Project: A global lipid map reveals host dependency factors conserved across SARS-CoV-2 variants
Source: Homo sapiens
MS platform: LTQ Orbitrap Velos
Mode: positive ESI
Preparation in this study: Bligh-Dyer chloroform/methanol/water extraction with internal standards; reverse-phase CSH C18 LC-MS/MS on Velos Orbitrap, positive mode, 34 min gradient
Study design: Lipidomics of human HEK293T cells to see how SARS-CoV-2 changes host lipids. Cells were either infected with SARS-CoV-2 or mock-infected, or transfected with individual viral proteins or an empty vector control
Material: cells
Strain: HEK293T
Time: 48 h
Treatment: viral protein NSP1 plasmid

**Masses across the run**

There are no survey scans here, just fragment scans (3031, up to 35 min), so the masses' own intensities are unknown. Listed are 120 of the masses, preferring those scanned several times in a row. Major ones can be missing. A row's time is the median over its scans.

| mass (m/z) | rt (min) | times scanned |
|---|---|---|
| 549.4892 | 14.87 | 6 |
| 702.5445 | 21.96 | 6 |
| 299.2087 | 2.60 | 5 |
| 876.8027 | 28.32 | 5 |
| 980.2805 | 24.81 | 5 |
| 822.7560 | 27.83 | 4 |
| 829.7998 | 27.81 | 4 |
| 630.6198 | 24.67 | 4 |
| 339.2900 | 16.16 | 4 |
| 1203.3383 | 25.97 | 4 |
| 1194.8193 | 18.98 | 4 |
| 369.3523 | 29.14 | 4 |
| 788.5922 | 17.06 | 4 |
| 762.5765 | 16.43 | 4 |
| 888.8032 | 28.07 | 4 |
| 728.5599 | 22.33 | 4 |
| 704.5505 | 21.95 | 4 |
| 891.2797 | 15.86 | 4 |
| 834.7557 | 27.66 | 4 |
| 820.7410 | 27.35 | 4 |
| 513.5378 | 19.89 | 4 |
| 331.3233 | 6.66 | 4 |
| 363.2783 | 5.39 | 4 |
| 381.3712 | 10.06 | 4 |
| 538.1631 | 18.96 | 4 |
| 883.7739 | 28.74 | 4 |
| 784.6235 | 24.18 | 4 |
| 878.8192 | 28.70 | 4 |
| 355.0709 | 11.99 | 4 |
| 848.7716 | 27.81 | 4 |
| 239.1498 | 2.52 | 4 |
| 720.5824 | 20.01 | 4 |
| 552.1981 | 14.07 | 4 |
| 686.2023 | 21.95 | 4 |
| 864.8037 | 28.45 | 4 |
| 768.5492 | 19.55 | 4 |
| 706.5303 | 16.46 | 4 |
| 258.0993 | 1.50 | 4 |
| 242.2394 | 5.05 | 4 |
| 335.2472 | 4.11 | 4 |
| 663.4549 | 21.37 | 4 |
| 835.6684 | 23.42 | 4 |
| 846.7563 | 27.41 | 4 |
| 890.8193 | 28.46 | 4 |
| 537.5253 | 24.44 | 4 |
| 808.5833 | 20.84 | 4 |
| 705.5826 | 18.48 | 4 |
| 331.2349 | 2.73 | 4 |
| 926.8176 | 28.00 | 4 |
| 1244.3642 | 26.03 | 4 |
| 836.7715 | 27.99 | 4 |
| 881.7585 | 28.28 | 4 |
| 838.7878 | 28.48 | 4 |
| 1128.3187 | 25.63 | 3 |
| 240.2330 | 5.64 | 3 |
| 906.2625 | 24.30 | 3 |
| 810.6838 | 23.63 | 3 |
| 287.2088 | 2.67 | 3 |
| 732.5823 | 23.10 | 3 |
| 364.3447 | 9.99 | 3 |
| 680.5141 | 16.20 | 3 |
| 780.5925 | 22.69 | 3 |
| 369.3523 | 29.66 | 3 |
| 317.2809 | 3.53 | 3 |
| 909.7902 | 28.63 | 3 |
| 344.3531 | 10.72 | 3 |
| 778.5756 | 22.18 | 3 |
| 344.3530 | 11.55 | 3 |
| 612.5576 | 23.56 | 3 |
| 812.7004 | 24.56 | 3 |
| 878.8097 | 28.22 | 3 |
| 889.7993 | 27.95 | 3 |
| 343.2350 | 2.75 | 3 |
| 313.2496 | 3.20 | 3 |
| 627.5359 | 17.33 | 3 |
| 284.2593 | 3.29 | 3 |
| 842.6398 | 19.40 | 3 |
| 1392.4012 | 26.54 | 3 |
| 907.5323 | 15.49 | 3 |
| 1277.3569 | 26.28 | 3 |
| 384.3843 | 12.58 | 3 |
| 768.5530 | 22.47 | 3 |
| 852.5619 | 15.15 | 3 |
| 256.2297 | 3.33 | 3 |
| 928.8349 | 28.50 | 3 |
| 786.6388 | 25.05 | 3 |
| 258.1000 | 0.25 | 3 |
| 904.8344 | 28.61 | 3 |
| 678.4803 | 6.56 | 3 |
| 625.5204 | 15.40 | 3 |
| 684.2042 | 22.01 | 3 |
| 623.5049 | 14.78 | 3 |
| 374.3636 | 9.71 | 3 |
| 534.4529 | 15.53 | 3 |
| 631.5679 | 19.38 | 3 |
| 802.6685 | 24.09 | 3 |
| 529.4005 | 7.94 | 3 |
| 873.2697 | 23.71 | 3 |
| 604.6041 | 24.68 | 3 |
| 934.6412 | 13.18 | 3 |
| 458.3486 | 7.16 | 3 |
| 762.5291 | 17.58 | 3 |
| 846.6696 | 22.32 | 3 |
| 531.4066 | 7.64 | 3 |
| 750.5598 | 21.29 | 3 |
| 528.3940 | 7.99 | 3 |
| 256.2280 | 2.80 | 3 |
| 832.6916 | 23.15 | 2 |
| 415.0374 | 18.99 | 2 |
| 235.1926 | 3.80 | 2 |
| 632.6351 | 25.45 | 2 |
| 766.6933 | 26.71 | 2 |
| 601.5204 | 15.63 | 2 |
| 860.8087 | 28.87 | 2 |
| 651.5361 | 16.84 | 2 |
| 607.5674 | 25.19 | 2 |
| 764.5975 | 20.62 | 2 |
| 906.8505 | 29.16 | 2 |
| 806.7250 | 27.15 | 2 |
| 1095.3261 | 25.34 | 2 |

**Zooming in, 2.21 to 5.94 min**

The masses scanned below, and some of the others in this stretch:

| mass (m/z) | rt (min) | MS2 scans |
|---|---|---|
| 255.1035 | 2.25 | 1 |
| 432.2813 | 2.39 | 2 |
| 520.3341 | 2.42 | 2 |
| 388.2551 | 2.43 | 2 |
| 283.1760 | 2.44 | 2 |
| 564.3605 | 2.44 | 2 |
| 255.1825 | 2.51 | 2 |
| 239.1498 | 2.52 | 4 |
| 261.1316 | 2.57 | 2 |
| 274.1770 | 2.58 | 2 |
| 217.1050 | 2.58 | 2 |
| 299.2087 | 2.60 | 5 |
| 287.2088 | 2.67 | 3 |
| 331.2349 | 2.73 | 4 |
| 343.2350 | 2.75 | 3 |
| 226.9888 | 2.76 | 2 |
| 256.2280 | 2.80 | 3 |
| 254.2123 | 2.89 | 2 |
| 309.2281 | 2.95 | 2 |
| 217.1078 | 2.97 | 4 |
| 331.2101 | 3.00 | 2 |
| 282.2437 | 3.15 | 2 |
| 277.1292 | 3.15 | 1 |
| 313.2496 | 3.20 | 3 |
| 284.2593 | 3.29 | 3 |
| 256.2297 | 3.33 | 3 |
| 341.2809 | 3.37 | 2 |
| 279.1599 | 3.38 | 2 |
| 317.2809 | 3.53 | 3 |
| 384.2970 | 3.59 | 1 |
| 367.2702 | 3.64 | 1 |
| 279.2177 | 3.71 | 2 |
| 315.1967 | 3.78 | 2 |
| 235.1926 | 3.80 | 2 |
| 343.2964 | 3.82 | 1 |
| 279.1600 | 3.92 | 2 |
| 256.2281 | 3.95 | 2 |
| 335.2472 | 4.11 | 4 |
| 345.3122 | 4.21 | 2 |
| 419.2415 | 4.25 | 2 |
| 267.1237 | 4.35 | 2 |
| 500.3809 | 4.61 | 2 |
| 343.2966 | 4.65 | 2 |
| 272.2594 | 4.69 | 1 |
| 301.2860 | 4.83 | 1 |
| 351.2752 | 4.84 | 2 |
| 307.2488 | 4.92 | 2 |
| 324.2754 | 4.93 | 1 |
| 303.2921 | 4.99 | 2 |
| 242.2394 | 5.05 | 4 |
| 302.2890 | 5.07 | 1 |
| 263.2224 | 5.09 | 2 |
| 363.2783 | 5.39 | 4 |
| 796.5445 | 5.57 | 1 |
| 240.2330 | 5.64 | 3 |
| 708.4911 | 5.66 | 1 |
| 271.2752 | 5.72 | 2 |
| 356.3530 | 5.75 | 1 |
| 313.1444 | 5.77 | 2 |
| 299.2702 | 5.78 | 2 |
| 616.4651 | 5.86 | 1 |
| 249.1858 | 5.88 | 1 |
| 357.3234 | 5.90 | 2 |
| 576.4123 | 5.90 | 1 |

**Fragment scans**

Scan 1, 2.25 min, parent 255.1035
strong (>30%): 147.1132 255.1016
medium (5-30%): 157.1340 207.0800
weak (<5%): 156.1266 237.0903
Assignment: No confident match or formula.

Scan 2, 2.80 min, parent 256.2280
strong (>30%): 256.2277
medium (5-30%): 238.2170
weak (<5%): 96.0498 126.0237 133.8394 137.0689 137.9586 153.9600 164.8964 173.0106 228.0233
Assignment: Best ion formula, uncertain: C15H30NO2+. This scan alone may not settle the call.

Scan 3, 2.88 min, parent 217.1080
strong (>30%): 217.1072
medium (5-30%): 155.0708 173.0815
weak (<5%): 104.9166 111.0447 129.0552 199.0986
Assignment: [M+H]+ of C10H16O5; best candidate, uncertain: Lactone G (AA-DEG), O=C1CCCCC(=O)OCCOCCO1. This scan alone may not settle the call.
Chance of each structure: Lactone G (AA-DEG), O=C1CCCCC(=O)OCCOCCO1 as [M+H]+, p=55% | bis(2-hydroxyethyl) hexanedioate, O=C(CCCCC(=O)OCCO)OCCO as [M+H-H2O]+, p=5% | 6-[2-(2-hydroxyethoxy)ethoxy]-6-oxohexanoic acid, O=C(O)CCCCC(=O)OCCOCCO as [M+H-H2O]+, p=4% | none of these, p=36%
Peak assignments: m/z 217.1072 C10H17O5+ (precursor) | m/z 173.0815 C8H13O4+ (C2H4O lost) | m/z 155.0708 C8H11O3+ (C2H6O2 lost) | m/z 129.0552 C6H9O3+ (C4H8O2 lost) | m/z 111.0447 C6H7O2+ (C4H10O3 lost)

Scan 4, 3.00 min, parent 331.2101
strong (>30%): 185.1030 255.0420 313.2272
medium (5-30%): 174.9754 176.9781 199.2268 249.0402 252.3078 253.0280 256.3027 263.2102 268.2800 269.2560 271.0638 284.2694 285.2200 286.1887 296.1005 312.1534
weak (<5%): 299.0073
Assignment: Best ion formula, uncertain: C15H32NaO6+. This ion alone may not settle the call. Some main peaks are unassigned, so the spectrum may be mixed.

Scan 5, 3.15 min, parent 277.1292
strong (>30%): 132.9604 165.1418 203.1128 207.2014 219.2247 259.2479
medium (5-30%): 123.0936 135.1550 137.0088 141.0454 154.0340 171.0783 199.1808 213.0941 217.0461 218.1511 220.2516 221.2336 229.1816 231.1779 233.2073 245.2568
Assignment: Small ions: 141.0454 C9H5N2+.

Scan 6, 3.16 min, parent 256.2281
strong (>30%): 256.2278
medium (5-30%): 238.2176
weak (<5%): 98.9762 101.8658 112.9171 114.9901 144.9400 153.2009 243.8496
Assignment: Best ion formula, uncertain: C15H30NO2+.
Peak assignments: m/z 256.2278 C15H30NO2+ (precursor) | m/z 238.2176 C15H28NO+ (H2O lost)

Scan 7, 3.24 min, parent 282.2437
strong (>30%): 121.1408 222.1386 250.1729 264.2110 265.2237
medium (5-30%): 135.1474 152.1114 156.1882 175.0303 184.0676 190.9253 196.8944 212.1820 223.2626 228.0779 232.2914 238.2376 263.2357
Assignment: Best ion formula, uncertain: C17H32NO2+. This scan alone may not settle the call. Some main peaks are unassigned, so the spectrum may be mixed.

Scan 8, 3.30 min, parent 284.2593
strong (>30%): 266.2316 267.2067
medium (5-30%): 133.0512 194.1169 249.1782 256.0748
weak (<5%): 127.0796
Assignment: The ion is C17H34NO2+. This scan alone may not settle the call. Some main peaks are unassigned, so the spectrum may be mixed.

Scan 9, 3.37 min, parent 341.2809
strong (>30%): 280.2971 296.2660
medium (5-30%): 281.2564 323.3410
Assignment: Best ion formula, uncertain: C19H37N2O3+. This scan alone may not settle the call. Some main peaks are unassigned, so the spectrum may be mixed.

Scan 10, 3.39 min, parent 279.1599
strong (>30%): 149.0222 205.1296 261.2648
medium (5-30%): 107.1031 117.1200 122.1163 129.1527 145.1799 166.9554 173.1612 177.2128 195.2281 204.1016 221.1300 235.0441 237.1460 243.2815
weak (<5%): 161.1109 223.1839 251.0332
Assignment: The ion is C16H23O4+. This scan alone may not settle the call. Some main peaks are unassigned, so the spectrum may be mixed.

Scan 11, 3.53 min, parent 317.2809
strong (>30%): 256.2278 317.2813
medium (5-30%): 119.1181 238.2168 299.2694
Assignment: Ion C17H37N2O3+, likely [M+H]+ of C17H36N2O3; structure open.
Chance of each structure for C17H36N2O3 [M+H]+: O=C(CCCCCCCCCCCO)NCCCNCCO (in silico), p=8% | CCCCCCCCCC(O)CC(=O)NCCCNCCO (in silico), p=7% | none of these, p=85%
Peak assignments: m/z 317.2813 C17H37N2O3+ (precursor) | m/z 299.2694 C17H35N2O2+ (H2O lost) | m/z 256.2278 C15H30NO2+ (C2H7NO lost) | m/z 238.2168 C15H28NO+ | m/z 119.1181 C5H15N2O+ (C12H22O2 lost)

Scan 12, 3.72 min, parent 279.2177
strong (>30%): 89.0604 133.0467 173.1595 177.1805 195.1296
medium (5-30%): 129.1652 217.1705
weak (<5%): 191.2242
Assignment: The ion is C14H31O5+. This scan alone may not settle the call. Some main peaks are unassigned, so the spectrum may be mixed.

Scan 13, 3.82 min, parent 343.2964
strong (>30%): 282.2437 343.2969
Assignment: Best ion formula, uncertain: C19H39N2O3+.
Peak assignments: m/z 343.2969 C19H39N2O3+ (precursor) | m/z 282.2437 C17H32NO2+ (C2H7NO lost)

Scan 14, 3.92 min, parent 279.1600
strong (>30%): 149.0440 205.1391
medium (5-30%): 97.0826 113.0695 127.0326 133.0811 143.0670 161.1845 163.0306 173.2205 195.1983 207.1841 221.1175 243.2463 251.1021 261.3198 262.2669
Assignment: The ion is C16H23O4+. This scan alone may not settle the call. Some main peaks are unassigned, so the spectrum may be mixed.

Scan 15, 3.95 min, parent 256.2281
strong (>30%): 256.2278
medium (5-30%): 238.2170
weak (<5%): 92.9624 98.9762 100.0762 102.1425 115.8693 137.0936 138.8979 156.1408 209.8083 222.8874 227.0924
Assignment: The ion is C15H30NO2+. This scan alone may not settle the call.
Peak assignments: m/z 256.2278 C15H30NO2+ (precursor) | m/z 238.2170 C15H28NO+ (H2O lost) | m/z 100.0762 C5H10NO+ (C10H20O lost)

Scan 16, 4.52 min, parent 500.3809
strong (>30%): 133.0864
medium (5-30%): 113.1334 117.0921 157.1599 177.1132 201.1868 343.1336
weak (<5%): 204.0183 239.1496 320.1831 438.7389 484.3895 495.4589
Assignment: [M+NH4]+ of C24H50O9; best candidate, uncertain: CCCCCCCCOCCOCCOCCOCCOCCOCCOCCOCCO. This scan alone may not settle the call.
Chance of each structure for C24H50O9 [M+NH4]+: CCCCCCCCOCCOCCOCCOCCOCCOCCOCCOCCO, p=60% | CCCCCCCCC(O)COCCOCCOCCOCCOCCOCCOCCO, p=3% | none of these, p=37%
Peak assignments: m/z 239.1496 C10H23O6+ | m/z 177.1132 C8H17O4+ | m/z 157.1599 C10H21O+ | m/z 133.0864 C6H13O3+ | m/z 117.0921 C6H13O2+ | m/z 113.1334 C8H17+

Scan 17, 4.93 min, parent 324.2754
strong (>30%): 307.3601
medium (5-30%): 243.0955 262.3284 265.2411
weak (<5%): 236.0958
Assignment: Best ion formula, uncertain: C16H38NO5+. This ion alone may not settle the call. Some main peaks are unassigned, so the spectrum may be mixed.

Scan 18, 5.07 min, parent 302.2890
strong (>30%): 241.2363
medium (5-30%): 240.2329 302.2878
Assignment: The ion is C17H37N2O2+. The selected precursor is its M+1 isotope peak.

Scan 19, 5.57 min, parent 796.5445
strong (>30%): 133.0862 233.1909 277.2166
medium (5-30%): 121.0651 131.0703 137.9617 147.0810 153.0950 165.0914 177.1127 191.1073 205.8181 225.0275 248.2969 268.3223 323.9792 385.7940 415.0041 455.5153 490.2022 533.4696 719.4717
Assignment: Ion C40H78NO14+, likely [M+NH4]+ of C40H74O14; structure open.
Chance of each structure for C40H74O14 [M+NH4]+: Triton X-100.13, CC(C)(C)CC(C)(C)c1ccc(OCCOCCOCCOCCOCCOCCOCCOCCOCCOCCOCCOCCOCCO)cc1, p=46% | CCCCCCCCc1ccc(OCCOCCOCCOCCOCCOCCOCCOCCOCCOCCOCCOCCOCCO)cc1, p=13% | none of these, p=41%
Peak assignments: m/z 277.2166 C18H29O2+ | m/z 233.1909 C16H25O+ | m/z 191.1073 C12H15O2+ | m/z 177.1127 C8H17O4+ | m/z 165.0914 C10H13O2+ | m/z 147.0810 C10H11O+ | m/z 133.0862 C6H13O3+ | m/z 131.0703 C6H11O3+ | m/z 121.0651 C8H9O+

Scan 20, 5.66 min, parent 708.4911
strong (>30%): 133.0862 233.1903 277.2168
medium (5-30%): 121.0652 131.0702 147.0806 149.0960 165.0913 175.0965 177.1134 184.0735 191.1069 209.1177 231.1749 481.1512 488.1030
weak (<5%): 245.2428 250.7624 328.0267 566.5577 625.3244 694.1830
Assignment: Ion C36H70NO12+, likely [M+NH4]+ of C36H66O12; structure open.
Chance of each structure for C36H66O12 [M+NH4]+: Octoxynol-11, CC(C)(C)CC(C)(C)c1ccc(OCCOCCOCCOCCOCCOCCOCCOCCOCCOCCOCCO)cc1, p=44% | CCCCCCCCc1ccc(OCCOCCOCCOCCOCCOCCOCCOCCOCCOCCOCCO)cc1, p=20% | none of these, p=36%
Peak assignments: m/z 277.2168 C18H29O2+ | m/z 233.1903 C16H25O+ | m/z 231.1749 C16H23O+ | m/z 209.1177 C12H17O3+ | m/z 191.1069 C12H15O2+ | m/z 177.1134 C8H17O4+ | m/z 175.0965 C8H15O4+ | m/z 165.0913 C10H13O2+ | m/z 149.0960 C10H13O+ | m/z 147.0806 C10H11O+ | m/z 133.0862 C6H13O3+ | m/z 131.0702 C6H11O3+ | m/z 121.0652 C8H9O+

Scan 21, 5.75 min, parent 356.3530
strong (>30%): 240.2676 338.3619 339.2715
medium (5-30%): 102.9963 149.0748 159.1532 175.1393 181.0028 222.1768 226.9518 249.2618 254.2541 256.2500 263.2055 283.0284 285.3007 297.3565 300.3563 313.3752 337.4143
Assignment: Best ion formula, uncertain: C22H46NO2+. Some main peaks are unassigned, so the spectrum may be mixed.

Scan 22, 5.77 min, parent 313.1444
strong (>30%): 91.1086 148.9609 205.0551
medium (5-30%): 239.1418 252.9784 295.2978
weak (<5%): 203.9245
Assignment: The ion is C19H21O4+. This scan alone may not settle the call. Some main peaks are unassigned, so the spectrum may be mixed.

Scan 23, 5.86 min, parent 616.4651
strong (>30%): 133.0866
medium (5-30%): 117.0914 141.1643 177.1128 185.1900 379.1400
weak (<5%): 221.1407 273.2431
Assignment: [M+NH4]+ of C30H62O11; a weak lead is CCCCCCCCCCOCCOCCOCCOCCOCCOCCOCCOCCOCCOCCO or something close to it. Class: Organooxygen compounds.
Peak assignments: m/z 273.2431 C16H33O3+ | m/z 185.1900 C12H25O+ | m/z 177.1128 C8H17O4+ | m/z 141.1643 C10H21+ | m/z 133.0866 C6H13O3+ | m/z 117.0914 C6H13O2+

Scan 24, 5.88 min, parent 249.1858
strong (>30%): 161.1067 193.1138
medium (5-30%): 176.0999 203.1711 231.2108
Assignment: The ion is C16H25O2+. This scan alone may not settle the call. Some main peaks are unassigned, so the spectrum may be mixed.

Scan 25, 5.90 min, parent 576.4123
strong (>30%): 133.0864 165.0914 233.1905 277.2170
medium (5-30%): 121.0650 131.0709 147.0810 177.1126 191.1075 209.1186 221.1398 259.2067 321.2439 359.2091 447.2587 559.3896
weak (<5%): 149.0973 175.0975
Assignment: [M+NH4]+ of C30H54O9; best candidate, uncertain: Anapoe-X-114, CC(C)(C)CC(C)(C)c1ccc(OCCOCCOCCOCCOCCOCCOCCOCCO)cc1. Class: Benzene and substituted derivatives.
Chance of each structure for C30H54O9 [M+NH4]+: Anapoe-X-114, CC(C)(C)CC(C)(C)c1ccc(OCCOCCOCCOCCOCCOCCOCCOCCO)cc1, p=60% | none of these, p=40%
Peak assignments: m/z 447.2587 C22H39O9+ (C8H19N lost) | m/z 277.2170 C18H29O2+ | m/z 259.2067 C18H27O+ | m/z 233.1905 C16H25O+ | m/z 221.1398 C10H21O5+ | m/z 209.1186 C12H17O3+ | m/z 191.1075 C12H15O2+ | m/z 177.1126 C8H17O4+ | m/z 175.0975 C8H15O4+ | m/z 165.0914 C10H13O2+ | m/z 149.0973 C10H13O+ | m/z 147.0810 C10H11O+ | m/z 133.0864 C6H13O3+ | m/z 131.0709 C6H11O3+ | m/z 121.0650 C8H9O+

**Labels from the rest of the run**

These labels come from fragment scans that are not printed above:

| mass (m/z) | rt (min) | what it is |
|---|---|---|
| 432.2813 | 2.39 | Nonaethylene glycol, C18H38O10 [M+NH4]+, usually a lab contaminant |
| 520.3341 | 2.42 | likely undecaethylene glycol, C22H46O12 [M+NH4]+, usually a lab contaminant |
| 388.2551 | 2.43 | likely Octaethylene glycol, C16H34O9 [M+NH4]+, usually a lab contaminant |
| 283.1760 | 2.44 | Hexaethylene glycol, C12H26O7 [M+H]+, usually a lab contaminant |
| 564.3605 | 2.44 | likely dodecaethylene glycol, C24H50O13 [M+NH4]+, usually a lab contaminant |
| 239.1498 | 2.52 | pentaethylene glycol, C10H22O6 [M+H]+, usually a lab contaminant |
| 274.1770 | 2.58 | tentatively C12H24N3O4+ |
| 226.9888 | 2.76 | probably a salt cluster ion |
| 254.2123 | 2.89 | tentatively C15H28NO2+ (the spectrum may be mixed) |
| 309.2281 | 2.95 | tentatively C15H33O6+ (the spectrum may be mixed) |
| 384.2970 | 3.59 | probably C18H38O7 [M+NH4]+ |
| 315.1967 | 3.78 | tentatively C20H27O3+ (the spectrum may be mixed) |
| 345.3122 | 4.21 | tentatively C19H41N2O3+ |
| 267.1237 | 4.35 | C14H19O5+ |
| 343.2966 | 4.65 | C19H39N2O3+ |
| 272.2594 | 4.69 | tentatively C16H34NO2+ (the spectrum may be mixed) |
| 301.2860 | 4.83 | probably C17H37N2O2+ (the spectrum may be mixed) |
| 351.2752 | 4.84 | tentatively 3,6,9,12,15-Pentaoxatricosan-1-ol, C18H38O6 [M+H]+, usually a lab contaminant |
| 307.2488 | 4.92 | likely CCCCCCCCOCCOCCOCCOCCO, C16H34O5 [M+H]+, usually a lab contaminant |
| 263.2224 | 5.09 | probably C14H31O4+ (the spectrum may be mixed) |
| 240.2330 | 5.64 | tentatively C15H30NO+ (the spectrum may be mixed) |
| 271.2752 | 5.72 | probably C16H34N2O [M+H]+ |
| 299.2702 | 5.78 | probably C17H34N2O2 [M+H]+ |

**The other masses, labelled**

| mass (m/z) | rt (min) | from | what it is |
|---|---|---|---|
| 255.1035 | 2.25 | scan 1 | unknown |
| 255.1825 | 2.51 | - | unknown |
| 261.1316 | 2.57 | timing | probably [M+Na]+ of the molecule that gives 239.1498 (pentaethylene glycol), usually a lab contaminant |
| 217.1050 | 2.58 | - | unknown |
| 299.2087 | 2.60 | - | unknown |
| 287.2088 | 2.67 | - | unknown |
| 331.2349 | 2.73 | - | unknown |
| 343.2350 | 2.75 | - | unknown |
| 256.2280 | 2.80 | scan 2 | tentatively C15H30NO2+ |
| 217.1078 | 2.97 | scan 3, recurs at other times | tentatively Lactone G (AA-DEG), C10H16O5 [M+H]+, usually a lab contaminant (perhaps background, or a peak's tail) |
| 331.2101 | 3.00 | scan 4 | tentatively C15H32NaO6+ (the spectrum may be mixed) |
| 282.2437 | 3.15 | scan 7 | tentatively C17H32NO2+ (the spectrum may be mixed) |
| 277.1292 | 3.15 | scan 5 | unknown |
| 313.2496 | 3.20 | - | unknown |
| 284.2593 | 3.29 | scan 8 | probably C17H34NO2+ (the spectrum may be mixed) |
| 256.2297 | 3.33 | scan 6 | tentatively C15H30NO2+ |
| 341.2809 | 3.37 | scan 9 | tentatively C19H37N2O3+ (the spectrum may be mixed) |
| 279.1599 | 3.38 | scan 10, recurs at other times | probably C16H23O4+ (the spectrum may be mixed) (perhaps background, or a peak's tail) |
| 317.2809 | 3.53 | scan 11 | probably C17H36N2O3 [M+H]+ |
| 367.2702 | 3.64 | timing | probably [M+H]+ of the molecule that gives 384.2970 (C18H38O7) |
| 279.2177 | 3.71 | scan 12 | probably C14H31O5+ (the spectrum may be mixed) |
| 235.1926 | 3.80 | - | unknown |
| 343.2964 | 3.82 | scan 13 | tentatively C19H39N2O3+ |
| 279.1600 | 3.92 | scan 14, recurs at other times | probably C16H23O4+ (the spectrum may be mixed) (perhaps background, or a peak's tail) |
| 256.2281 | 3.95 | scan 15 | probably C15H30NO2+ |
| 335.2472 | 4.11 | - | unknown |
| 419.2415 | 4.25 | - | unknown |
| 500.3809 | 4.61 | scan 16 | tentatively CCCCCCCCOCCOCCOCCOCCOCCOCCOCCOCCO, C24H50O9 [M+NH4]+, usually a lab contaminant |
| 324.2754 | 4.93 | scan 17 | tentatively C16H38NO5+ (the spectrum may be mixed) |
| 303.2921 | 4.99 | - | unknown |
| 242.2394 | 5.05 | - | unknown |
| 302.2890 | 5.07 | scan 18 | perhaps an isotope peak of C17H37N2O2+ |
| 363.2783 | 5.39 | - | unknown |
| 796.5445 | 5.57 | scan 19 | probably C40H74O14 [M+NH4]+, in a PEG-type series, so probably a contaminant |
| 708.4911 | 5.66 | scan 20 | probably C36H66O12 [M+NH4]+, in a PEG-type series, so probably a contaminant |
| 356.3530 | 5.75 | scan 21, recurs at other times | tentatively C22H46NO2+ (the spectrum may be mixed) (perhaps background, or a peak's tail) |
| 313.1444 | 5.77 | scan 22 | probably C19H21O4+ (the spectrum may be mixed) |
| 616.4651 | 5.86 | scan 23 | tentatively CCCCCCCCCCOCCOCCOCCOCCOCCOCCOCCOCCOCCOCCO or an isomer, C30H62O11 [M+NH4]+, usually a lab contaminant |
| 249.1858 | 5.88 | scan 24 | probably C16H25O2+ (the spectrum may be mixed) |
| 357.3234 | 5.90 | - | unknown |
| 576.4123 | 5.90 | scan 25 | tentatively Anapoe-X-114, C30H54O9 [M+NH4]+, usually a lab contaminant |

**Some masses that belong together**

- At 2.52 min, 2 masses probably come from one molecule, pentaethylene glycol (C10H22O6), usually a lab contaminant: 239.1498 [M+H]+ and 261.1316 [M+Na]+.
- At 3.59 min, 2 masses probably come from one molecule, C18H38O7: 384.2970 [M+NH4]+ and 367.2702 [M+H]+.